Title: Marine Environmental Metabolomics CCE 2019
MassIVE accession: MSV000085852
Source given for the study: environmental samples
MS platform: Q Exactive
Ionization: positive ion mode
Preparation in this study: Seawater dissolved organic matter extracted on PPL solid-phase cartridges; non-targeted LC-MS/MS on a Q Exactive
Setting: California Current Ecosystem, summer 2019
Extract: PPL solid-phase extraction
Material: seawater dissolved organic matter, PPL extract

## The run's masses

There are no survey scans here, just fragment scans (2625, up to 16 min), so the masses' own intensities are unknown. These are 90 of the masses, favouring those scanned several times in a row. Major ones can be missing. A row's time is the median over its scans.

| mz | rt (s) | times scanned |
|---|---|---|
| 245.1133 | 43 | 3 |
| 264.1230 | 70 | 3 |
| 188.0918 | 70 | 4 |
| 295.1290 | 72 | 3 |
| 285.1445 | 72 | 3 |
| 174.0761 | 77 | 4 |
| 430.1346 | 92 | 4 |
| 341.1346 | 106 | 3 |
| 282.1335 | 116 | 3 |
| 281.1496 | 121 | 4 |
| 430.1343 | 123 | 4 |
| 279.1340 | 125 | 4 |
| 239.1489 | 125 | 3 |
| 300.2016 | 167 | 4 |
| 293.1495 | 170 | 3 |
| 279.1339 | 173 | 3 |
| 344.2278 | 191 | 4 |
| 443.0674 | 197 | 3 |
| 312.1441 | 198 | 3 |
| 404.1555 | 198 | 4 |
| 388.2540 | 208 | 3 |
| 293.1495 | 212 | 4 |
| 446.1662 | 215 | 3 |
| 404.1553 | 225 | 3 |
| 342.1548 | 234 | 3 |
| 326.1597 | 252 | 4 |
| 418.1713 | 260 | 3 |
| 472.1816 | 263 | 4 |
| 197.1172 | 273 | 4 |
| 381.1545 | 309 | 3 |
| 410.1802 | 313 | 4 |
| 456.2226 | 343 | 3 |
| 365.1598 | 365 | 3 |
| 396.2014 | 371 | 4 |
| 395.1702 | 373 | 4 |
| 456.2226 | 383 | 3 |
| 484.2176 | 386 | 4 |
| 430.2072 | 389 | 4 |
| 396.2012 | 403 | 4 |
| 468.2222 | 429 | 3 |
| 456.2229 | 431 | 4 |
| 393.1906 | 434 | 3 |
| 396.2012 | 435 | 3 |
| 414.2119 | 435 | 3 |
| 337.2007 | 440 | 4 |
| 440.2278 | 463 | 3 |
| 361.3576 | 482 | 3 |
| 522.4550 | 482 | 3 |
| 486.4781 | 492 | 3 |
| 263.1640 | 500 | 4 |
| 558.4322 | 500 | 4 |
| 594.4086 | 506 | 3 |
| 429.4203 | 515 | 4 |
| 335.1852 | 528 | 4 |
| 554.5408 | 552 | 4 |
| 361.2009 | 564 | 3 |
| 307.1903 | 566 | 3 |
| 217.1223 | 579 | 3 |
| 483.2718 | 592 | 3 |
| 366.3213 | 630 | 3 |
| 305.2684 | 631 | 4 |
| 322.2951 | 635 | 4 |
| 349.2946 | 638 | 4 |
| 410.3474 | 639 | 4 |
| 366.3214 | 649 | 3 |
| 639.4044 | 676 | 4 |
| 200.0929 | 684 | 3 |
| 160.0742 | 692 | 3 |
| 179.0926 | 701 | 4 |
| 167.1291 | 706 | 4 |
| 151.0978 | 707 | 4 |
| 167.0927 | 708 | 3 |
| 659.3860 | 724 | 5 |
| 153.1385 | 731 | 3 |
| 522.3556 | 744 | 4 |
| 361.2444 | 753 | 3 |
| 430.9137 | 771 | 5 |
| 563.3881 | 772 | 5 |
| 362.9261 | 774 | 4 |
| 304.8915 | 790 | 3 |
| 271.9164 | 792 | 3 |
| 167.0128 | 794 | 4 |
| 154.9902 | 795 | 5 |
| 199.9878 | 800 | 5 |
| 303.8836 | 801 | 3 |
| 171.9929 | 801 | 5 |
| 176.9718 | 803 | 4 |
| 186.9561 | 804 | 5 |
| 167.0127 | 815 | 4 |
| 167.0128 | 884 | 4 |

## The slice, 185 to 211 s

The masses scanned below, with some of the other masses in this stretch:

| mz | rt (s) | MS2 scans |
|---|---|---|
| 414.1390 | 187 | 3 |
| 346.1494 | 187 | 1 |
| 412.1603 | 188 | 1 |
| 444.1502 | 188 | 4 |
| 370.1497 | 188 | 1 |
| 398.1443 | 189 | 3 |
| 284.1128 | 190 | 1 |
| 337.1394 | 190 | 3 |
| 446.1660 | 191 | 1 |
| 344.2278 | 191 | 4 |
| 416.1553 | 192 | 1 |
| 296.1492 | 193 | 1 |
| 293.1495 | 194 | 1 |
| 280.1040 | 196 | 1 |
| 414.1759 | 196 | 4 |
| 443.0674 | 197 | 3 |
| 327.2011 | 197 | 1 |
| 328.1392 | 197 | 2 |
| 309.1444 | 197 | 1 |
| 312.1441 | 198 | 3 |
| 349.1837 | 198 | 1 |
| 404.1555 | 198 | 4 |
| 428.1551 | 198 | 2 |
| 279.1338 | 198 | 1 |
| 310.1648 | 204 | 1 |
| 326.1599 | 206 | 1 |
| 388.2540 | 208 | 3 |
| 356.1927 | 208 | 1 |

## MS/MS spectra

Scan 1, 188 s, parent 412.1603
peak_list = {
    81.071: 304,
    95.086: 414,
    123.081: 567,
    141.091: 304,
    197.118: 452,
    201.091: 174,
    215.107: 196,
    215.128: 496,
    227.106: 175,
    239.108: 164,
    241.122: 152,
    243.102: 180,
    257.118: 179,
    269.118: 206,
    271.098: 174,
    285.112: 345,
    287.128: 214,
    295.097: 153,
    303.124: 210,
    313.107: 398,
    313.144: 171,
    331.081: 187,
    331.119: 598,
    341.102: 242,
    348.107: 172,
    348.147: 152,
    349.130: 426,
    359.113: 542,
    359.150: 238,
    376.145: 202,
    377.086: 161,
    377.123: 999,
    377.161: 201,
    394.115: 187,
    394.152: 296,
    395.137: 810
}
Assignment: C19H26NO9+; most likely C19H22O9 as [M+NH4]+. No structure assigned.
Peak assignments: m/z 81.071 C6H9+ | m/z 95.086 C7H11+ | m/z 123.081 C8H11O+ | m/z 141.091 C8H13O2+ | m/z 197.118 C11H17O3+ | m/z 201.091 C13H13O2+ | m/z 215.107 C14H15O2+ | m/z 215.128 C11H19O4+ | m/z 239.108 C16H15O2+ | m/z 241.122 C16H17O2+ | m/z 243.102 C15H15O3+ | m/z 257.118 C16H17O3+ | m/z 269.118 C17H17O3+ | m/z 271.098 C16H15O4+ | m/z 285.112 C17H17O4+ | m/z 287.128 C17H19O4+ | m/z 295.097 C18H15O4+ | m/z 303.124 C17H19O5+ | m/z 313.107 C18H17O5+ | m/z 331.119 C18H19O6+ | m/z 359.113 C19H19O7+

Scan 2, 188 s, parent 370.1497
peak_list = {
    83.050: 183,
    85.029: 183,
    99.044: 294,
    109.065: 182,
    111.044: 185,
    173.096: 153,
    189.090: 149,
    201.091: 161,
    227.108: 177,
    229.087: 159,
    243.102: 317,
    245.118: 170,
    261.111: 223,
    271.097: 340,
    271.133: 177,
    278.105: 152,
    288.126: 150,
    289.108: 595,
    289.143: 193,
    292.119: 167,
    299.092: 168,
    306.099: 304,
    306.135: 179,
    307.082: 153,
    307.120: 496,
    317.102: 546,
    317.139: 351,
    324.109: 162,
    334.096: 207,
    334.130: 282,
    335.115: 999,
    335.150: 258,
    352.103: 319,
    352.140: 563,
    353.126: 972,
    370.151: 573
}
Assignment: Ion formula C17H24NO8+; adduct and structure open.

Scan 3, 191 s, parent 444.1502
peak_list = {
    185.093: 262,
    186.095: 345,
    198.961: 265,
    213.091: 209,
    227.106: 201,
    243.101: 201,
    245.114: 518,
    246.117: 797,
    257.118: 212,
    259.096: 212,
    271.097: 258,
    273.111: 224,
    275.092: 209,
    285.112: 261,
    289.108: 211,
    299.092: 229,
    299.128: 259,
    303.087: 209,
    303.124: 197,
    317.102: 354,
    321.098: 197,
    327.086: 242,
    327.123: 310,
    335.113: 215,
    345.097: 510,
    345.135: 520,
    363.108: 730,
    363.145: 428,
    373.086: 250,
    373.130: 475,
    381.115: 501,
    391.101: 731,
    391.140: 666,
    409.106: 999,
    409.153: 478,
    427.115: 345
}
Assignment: Ion formula C19H26NO11+; adduct and structure open. This scan alone may not settle the call.

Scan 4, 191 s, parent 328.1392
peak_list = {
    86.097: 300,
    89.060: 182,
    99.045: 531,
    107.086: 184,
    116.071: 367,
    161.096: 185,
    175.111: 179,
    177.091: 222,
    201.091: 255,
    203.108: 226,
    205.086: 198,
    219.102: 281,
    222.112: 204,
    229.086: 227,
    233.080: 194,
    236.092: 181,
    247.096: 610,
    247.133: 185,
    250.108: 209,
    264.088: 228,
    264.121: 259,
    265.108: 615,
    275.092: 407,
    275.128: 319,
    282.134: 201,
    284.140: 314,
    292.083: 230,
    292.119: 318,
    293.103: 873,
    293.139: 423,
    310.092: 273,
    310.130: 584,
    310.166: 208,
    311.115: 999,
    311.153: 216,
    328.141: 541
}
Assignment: Ion formula C15H22NO7+; adduct and structure open.
Peak assignments: m/z 89.060 C4H9O2+ | m/z 99.045 C5H7O2+ | m/z 107.086 C8H11+ | m/z 161.096 C11H13O+ | m/z 175.111 C12H15O+ | m/z 177.091 C11H13O2+ | m/z 201.091 C13H13O2+ | m/z 203.108 C13H15O2+ | m/z 205.086 C12H13O3+ | m/z 219.102 C13H15O3+ | m/z 229.086 C14H13O3+ | m/z 236.092 C12H14NO4+ | m/z 247.096 C14H15O4+ | m/z 250.108 C13H16NO4+ | m/z 264.088 C13H14NO5+ | m/z 265.108 C14H17O5+ | m/z 275.092 C15H15O5+ | m/z 282.134 C14H20NO5+ | m/z 292.119 C15H18NO5+ | m/z 293.103 C15H17O6+ | m/z 310.130 C15H20NO6+ | m/z 328.141 C15H22NO7+ precursor

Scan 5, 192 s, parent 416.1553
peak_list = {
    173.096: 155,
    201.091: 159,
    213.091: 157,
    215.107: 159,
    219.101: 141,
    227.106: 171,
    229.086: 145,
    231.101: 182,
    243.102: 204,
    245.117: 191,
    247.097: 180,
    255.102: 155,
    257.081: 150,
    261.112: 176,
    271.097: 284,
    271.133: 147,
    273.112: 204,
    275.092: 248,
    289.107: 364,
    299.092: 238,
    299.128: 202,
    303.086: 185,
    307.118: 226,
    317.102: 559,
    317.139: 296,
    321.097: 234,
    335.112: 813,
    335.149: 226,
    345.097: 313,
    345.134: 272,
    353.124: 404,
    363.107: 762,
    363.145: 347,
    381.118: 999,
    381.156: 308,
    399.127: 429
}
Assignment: C18H26NO10+; most likely C18H22O10 as [M+NH4]+. No structure assigned.

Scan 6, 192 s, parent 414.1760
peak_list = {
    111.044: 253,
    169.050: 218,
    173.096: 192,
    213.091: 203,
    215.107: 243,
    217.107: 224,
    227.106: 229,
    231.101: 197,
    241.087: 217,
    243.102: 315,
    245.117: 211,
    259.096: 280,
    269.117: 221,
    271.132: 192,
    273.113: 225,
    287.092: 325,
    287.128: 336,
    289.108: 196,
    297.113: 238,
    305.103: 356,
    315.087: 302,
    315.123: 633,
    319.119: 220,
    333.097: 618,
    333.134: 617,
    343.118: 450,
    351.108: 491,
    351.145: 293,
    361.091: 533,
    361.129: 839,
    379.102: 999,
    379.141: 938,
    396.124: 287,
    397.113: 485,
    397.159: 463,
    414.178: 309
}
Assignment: C19H28NO9+; most likely C19H24O9 as [M+NH4]+. No structure assigned.
Peak assignments: m/z 111.044 C6H7O2+ | m/z 169.050 C8H9O4+ | m/z 173.096 C12H13O+ | m/z 213.091 C14H13O2+ | m/z 215.107 C14H15O2+ | m/z 217.107 C10H17O5+ | m/z 231.101 C14H15O3+ | m/z 245.117 C15H17O3+ | m/z 269.117 C17H17O3+ | m/z 273.113 C16H17O4+ | m/z 287.092 C16H15O5+ | m/z 287.128 C17H19O4+ | m/z 289.108 C16H17O5+ | m/z 297.113 C18H17O4+ | m/z 305.103 C16H17O6+ | m/z 315.087 C17H15O6+ | m/z 315.123 C18H19O5+ | m/z 319.119 C17H19O6+ | m/z 333.097 C17H17O7+ | m/z 333.134 C18H21O6+ | m/z 343.118 C19H19O6+ | m/z 351.108 C17H19O8+ | m/z 351.145 C18H23O7+ | m/z 361.129 C19H21O7+ | m/z 379.141 C19H23O8+ | m/z 414.178 C19H28NO9+ precursor

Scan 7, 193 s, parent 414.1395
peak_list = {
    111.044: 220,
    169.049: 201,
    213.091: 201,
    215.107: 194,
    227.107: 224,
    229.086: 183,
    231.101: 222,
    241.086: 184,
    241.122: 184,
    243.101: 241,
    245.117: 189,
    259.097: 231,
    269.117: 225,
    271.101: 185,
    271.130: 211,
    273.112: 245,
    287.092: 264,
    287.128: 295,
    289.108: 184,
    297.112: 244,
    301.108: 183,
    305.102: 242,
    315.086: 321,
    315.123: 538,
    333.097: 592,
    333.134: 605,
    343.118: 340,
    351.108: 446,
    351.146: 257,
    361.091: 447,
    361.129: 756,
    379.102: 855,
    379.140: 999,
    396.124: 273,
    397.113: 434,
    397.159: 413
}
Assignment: C18H24NO10+; most likely C18H20O10 as [M+NH4]+. No structure assigned.

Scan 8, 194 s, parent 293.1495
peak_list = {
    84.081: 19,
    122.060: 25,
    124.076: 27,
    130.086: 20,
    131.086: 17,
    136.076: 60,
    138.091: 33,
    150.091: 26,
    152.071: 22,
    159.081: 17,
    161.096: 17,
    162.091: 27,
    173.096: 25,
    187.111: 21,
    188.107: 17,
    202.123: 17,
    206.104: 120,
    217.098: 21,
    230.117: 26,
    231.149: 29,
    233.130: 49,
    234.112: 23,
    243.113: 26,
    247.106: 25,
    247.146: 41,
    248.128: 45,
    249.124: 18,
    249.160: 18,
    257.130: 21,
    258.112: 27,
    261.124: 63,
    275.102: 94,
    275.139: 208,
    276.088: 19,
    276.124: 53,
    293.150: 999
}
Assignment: C15H21N2O4+; most likely C15H20N2O4 as [M+H]+. No structure assigned.
Structure candidates for C15H20N2O4 [M+H]+, most likely first: Epiderstatin, CC1CC(C)C(O)=NC1=CC(=O)CC1CC(=O)N=C(O)C1: 7% | Bripiodionen, CC(C)C1OC(=C2C(=O)C(CC(N)=O)N=C2O)C=CC1C: 6% | not listed: 87%
Peak assignments: m/z 84.081 C5H10N+ | m/z 122.060 C7H8NO+ | m/z 124.076 C7H10NO+ | m/z 130.086 C6H12NO2+ | m/z 131.086 C10H11+ | m/z 136.076 C8H10NO+ | m/z 138.091 C8H12NO+ | m/z 150.091 C9H12NO+ | m/z 152.071 C8H10NO2+ | m/z 159.081 C11H11O+ | m/z 161.096 C11H13O+ | m/z 162.091 C10H12NO+ | m/z 173.096 C12H13O+ | m/z 187.111 C13H15O+ | m/z 188.107 C12H14NO+ | m/z 202.123 C13H16NO+ | m/z 217.098 C12H13N2O2+ | m/z 230.117 C14H16NO2+ | m/z 231.149 C14H19N2O+ | m/z 243.113 C14H15N2O2+ | m/z 249.124 C13H17N2O3+ | m/z 249.160 C14H21N2O2+ | m/z 257.130 C15H17N2O2+ | m/z 258.112 C15H16NO3+ | m/z 261.124 C14H17N2O3+ | m/z 275.139 C15H19N2O3+ | m/z 276.124 C15H18NO4+ | m/z 293.150 C15H21N2O4+ precursor

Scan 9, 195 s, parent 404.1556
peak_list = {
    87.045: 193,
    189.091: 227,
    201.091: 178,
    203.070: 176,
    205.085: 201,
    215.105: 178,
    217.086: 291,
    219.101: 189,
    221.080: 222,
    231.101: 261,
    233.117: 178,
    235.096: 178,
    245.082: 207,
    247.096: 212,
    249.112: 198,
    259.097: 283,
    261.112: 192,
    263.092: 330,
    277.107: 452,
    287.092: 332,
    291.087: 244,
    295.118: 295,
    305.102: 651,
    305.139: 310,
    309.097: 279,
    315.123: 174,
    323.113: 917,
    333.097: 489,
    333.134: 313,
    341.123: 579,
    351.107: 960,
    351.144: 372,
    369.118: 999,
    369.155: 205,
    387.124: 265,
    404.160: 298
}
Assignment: C17H26NO10+; most likely C17H22O10 as [M+NH4]+. No structure assigned.
Peak assignments: m/z 87.045 C4H7O2+ | m/z 189.091 C12H13O2+ | m/z 201.091 C13H13O2+ | m/z 217.086 C13H13O3+ | m/z 231.101 C14H15O3+ | m/z 233.117 C14H17O3+ | m/z 235.096 C13H15O4+ | m/z 245.082 C14H13O4+ | m/z 259.097 C15H15O4+ | m/z 263.092 C14H15O5+ | m/z 277.107 C15H17O5+ | m/z 287.092 C16H15O5+ | m/z 291.087 C15H15O6+ | m/z 295.118 C15H19O6+ | m/z 305.102 C16H17O6+ | m/z 309.097 C15H17O7+ | m/z 323.113 C16H19O7+ | m/z 341.123 C16H21O8+ | m/z 404.160 C17H26NO10+ precursor

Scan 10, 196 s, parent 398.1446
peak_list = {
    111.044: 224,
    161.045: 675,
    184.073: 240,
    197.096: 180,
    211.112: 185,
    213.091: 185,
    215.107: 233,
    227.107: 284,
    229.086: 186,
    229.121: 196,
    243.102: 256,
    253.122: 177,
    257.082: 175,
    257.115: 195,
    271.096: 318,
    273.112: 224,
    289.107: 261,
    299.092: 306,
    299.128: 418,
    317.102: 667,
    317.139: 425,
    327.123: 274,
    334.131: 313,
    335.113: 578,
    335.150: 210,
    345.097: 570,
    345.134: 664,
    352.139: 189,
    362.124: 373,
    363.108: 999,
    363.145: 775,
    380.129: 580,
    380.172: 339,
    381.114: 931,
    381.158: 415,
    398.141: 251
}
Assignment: Ion formula C18H24NO9+; adduct and structure open.

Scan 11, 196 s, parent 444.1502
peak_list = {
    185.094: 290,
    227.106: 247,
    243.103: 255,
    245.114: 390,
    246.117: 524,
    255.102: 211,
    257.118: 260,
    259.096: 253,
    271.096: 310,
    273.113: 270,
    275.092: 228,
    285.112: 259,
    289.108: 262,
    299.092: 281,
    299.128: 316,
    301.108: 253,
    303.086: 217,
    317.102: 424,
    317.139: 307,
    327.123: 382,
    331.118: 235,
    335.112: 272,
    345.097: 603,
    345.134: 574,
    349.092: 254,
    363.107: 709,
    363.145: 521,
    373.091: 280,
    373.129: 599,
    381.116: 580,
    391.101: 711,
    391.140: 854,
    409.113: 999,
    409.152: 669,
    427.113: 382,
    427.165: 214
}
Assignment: Ion formula C19H26NO11+; adduct and structure open. This scan alone may not settle the call.

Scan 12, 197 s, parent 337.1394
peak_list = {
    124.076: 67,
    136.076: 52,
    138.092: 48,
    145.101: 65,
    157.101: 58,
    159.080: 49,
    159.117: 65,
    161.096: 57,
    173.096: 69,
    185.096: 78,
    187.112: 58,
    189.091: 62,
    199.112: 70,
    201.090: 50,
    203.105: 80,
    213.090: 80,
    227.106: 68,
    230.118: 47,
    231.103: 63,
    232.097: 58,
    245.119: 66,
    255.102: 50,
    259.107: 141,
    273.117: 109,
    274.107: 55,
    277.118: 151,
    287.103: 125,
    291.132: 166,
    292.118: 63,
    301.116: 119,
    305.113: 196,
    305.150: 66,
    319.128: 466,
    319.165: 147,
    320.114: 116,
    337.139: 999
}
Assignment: Ion formula C16H21N2O6+; adduct and structure open.

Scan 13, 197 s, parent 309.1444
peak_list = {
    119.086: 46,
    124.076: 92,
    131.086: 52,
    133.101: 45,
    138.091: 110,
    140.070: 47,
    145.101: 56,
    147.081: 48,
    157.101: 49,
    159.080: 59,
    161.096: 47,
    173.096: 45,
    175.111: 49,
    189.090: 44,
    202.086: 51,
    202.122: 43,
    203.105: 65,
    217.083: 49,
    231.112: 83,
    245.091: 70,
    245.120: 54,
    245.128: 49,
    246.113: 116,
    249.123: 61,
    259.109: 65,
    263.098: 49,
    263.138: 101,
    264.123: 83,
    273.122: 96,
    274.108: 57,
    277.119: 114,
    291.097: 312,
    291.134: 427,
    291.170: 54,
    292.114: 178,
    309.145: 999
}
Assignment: Ion formula C15H21N2O5+; adduct and structure open.

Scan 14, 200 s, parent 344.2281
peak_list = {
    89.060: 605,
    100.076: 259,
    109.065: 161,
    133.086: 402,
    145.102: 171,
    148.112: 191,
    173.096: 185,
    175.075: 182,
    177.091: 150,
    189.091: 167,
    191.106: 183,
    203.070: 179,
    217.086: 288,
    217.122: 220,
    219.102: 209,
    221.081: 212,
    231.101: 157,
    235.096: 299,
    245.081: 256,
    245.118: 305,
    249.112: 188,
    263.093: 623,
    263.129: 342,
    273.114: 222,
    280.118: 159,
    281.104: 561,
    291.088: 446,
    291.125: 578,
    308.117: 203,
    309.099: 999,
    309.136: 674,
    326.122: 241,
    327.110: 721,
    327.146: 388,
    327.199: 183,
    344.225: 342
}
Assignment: Ion formula C14H34NO8+; adduct and structure open. This scan alone may not settle the call. Some main peaks are unassigned, so the spectrum may be mixed.

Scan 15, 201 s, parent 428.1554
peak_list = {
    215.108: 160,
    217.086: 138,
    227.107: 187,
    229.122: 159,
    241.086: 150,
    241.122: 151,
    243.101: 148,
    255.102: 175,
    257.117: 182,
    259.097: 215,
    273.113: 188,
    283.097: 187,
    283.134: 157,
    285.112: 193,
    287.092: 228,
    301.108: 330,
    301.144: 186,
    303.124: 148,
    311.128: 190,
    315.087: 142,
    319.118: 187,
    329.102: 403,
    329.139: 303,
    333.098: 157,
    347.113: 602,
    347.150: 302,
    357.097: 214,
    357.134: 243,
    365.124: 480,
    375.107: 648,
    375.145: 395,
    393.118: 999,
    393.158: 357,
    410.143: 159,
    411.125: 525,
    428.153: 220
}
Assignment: C19H26NO10+; most likely C19H22O10 as [M+NH4]+. No structure assigned.
Peak assignments: m/z 215.108 C14H15O2+ | m/z 217.086 C13H13O3+ | m/z 227.107 C15H15O2+ | m/z 229.122 C15H17O2+ | m/z 241.122 C16H17O2+ | m/z 243.101 C15H15O3+ | m/z 255.102 C16H15O3+ | m/z 257.117 C16H17O3+ | m/z 259.097 C15H15O4+ | m/z 273.113 C16H17O4+ | m/z 283.097 C17H15O4+ | m/z 283.134 C18H19O3+ | m/z 285.112 C17H17O4+ | m/z 287.092 C16H15O5+ | m/z 301.108 C17H17O5+ | m/z 301.144 C18H21O4+ | m/z 303.124 C17H19O5+ | m/z 315.087 C17H15O6+ | m/z 319.118 C17H19O6+ | m/z 329.102 C18H17O6+ | m/z 333.098 C17H17O7+ | m/z 347.113 C18H19O7+ | m/z 357.097 C19H17O7+ | m/z 365.124 C18H21O8+ | m/z 375.107 C19H19O8+ | m/z 393.118 C19H21O9+ | m/z 428.153 C19H26NO10+ precursor

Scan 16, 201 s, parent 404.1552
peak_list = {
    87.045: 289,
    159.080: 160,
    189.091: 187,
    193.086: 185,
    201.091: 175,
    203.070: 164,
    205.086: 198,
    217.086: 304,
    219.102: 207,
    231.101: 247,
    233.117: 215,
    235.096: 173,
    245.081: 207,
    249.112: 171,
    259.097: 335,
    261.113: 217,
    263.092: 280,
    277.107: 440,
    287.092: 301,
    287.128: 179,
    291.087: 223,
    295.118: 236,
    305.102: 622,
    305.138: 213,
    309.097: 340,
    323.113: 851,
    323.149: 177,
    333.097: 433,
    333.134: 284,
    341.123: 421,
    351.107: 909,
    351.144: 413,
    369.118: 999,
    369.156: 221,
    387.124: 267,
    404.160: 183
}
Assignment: C17H26NO10+; most likely C17H22O10 as [M+NH4]+. No structure assigned.
Peak assignments: m/z 87.045 C4H7O2+ | m/z 159.080 C11H11O+ | m/z 189.091 C12H13O2+ | m/z 193.086 C11H13O3+ | m/z 201.091 C13H13O2+ | m/z 203.070 C12H11O3+ | m/z 205.086 C12H13O3+ | m/z 219.102 C13H15O3+ | m/z 233.117 C14H17O3+ | m/z 235.096 C13H15O4+ | m/z 245.081 C14H13O4+ | m/z 259.097 C15H15O4+ | m/z 261.113 C15H17O4+ | m/z 263.092 C14H15O5+ | m/z 277.107 C15H17O5+ | m/z 287.092 C16H15O5+ | m/z 291.087 C15H15O6+ | m/z 295.118 C15H19O6+ | m/z 305.102 C16H17O6+ | m/z 309.097 C15H17O7+ | m/z 323.113 C16H19O7+ | m/z 341.123 C16H21O8+ | m/z 404.160 C17H26NO10+ precursor

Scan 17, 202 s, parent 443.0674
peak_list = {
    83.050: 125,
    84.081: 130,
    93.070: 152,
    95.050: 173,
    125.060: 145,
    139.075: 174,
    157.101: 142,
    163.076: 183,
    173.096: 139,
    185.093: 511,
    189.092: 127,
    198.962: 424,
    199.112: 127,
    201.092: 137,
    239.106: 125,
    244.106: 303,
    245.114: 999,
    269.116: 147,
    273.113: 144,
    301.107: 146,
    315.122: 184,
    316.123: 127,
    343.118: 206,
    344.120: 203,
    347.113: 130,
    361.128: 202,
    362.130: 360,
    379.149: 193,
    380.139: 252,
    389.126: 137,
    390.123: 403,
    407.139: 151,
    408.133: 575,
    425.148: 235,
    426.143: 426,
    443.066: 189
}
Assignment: Small ions: 173.096 C12H13O+, 157.101 C12H13+, 125.060 C7H9O2+, 95.050 C6H7O+, 93.070 C7H9+, 84.081 C5H10N+, 83.050 C5H7O+. No confident formula. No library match.

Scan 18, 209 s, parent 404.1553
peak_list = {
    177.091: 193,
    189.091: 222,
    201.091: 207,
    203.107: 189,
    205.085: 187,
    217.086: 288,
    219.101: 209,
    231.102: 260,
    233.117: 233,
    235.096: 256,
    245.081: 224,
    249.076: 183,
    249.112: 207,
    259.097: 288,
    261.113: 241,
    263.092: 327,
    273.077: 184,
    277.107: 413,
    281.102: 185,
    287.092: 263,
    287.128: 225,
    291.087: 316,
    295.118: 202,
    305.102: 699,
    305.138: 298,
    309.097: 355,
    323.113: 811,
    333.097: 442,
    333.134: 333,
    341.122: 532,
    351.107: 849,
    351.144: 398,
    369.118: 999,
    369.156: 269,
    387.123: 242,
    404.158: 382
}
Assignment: C17H26NO10+; most likely C17H22O10 as [M+NH4]+. No structure assigned.
Peak assignments: m/z 177.091 C11H13O2+ | m/z 189.091 C12H13O2+ | m/z 201.091 C13H13O2+ | m/z 203.107 C13H15O2+ | m/z 217.086 C13H13O3+ | m/z 231.102 C14H15O3+ | m/z 235.096 C13H15O4+ | m/z 245.081 C14H13O4+ | m/z 249.112 C14H17O4+ | m/z 259.097 C15H15O4+ | m/z 261.113 C15H17O4+ | m/z 263.092 C14H15O5+ | m/z 273.077 C15H13O5+ | m/z 277.107 C15H17O5+ | m/z 281.102 C14H17O6+ | m/z 287.092 C16H15O5+ | m/z 291.087 C15H15O6+ | m/z 295.118 C15H19O6+ | m/z 305.102 C16H17O6+ | m/z 309.097 C15H17O7+ | m/z 323.113 C16H19O7+ | m/z 333.097 C17H17O7+ | m/z 404.158 C17H26NO10+ precursor

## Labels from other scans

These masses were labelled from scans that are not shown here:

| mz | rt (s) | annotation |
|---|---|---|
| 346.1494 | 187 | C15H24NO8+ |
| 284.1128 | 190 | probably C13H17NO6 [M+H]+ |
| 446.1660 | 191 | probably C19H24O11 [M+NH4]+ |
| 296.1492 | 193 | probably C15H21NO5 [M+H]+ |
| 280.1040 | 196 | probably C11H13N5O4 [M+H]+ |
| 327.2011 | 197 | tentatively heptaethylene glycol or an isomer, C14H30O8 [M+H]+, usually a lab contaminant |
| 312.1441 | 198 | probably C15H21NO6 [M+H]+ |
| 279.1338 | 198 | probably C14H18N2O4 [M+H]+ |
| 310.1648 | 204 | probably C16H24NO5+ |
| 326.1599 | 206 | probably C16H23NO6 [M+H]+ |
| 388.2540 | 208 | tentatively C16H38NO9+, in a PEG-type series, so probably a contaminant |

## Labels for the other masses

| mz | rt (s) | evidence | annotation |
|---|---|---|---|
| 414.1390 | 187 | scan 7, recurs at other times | probably C18H20O10 [M+NH4]+ (perhaps background, or a peak's tail) |
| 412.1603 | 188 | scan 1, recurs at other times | probably C19H22O9 [M+NH4]+ (perhaps background, or a peak's tail) |
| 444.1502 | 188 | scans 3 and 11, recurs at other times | probably C19H26NO11+ (perhaps background, or a peak's tail) |
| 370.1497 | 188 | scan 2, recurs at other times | probably C17H24NO8+ (perhaps background, or a peak's tail) |
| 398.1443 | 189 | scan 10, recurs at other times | probably C18H24NO9+ (perhaps background, or a peak's tail) |
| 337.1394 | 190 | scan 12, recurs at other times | probably C16H21N2O6+ (perhaps background, or a peak's tail) |
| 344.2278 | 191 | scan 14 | probably C14H34NO8+ (the spectrum may be mixed), in a PEG-type series, so probably a contaminant |
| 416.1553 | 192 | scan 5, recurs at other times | probably C18H22O10 [M+NH4]+ (perhaps background, or a peak's tail) |
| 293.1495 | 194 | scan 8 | probably C15H20N2O4 [M+H]+ |
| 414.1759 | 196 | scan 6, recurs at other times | probably C19H24O9 [M+NH4]+ (perhaps background, or a peak's tail) |
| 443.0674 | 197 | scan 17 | unknown |
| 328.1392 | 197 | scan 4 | C15H22NO7+ |
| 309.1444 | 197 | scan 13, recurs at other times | probably C15H21N2O5+ (perhaps background, or a peak's tail) |
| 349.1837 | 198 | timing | probably [M+Na]+ of the molecule that gives 327.2011 (tentatively heptaethylene glycol or an isomer), usually a lab contaminant |
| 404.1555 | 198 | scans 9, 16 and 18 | probably C17H22O10 [M+NH4]+ |
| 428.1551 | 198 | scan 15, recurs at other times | probably C19H22O10 [M+NH4]+ (perhaps background, or a peak's tail) |
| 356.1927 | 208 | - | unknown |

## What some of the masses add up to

- At 197 s, 2 masses probably come from one molecule, tentatively heptaethylene glycol or an isomer (C14H30O8), usually a lab contaminant: 327.2011 [M+H]+ and 349.1837 [M+Na]+.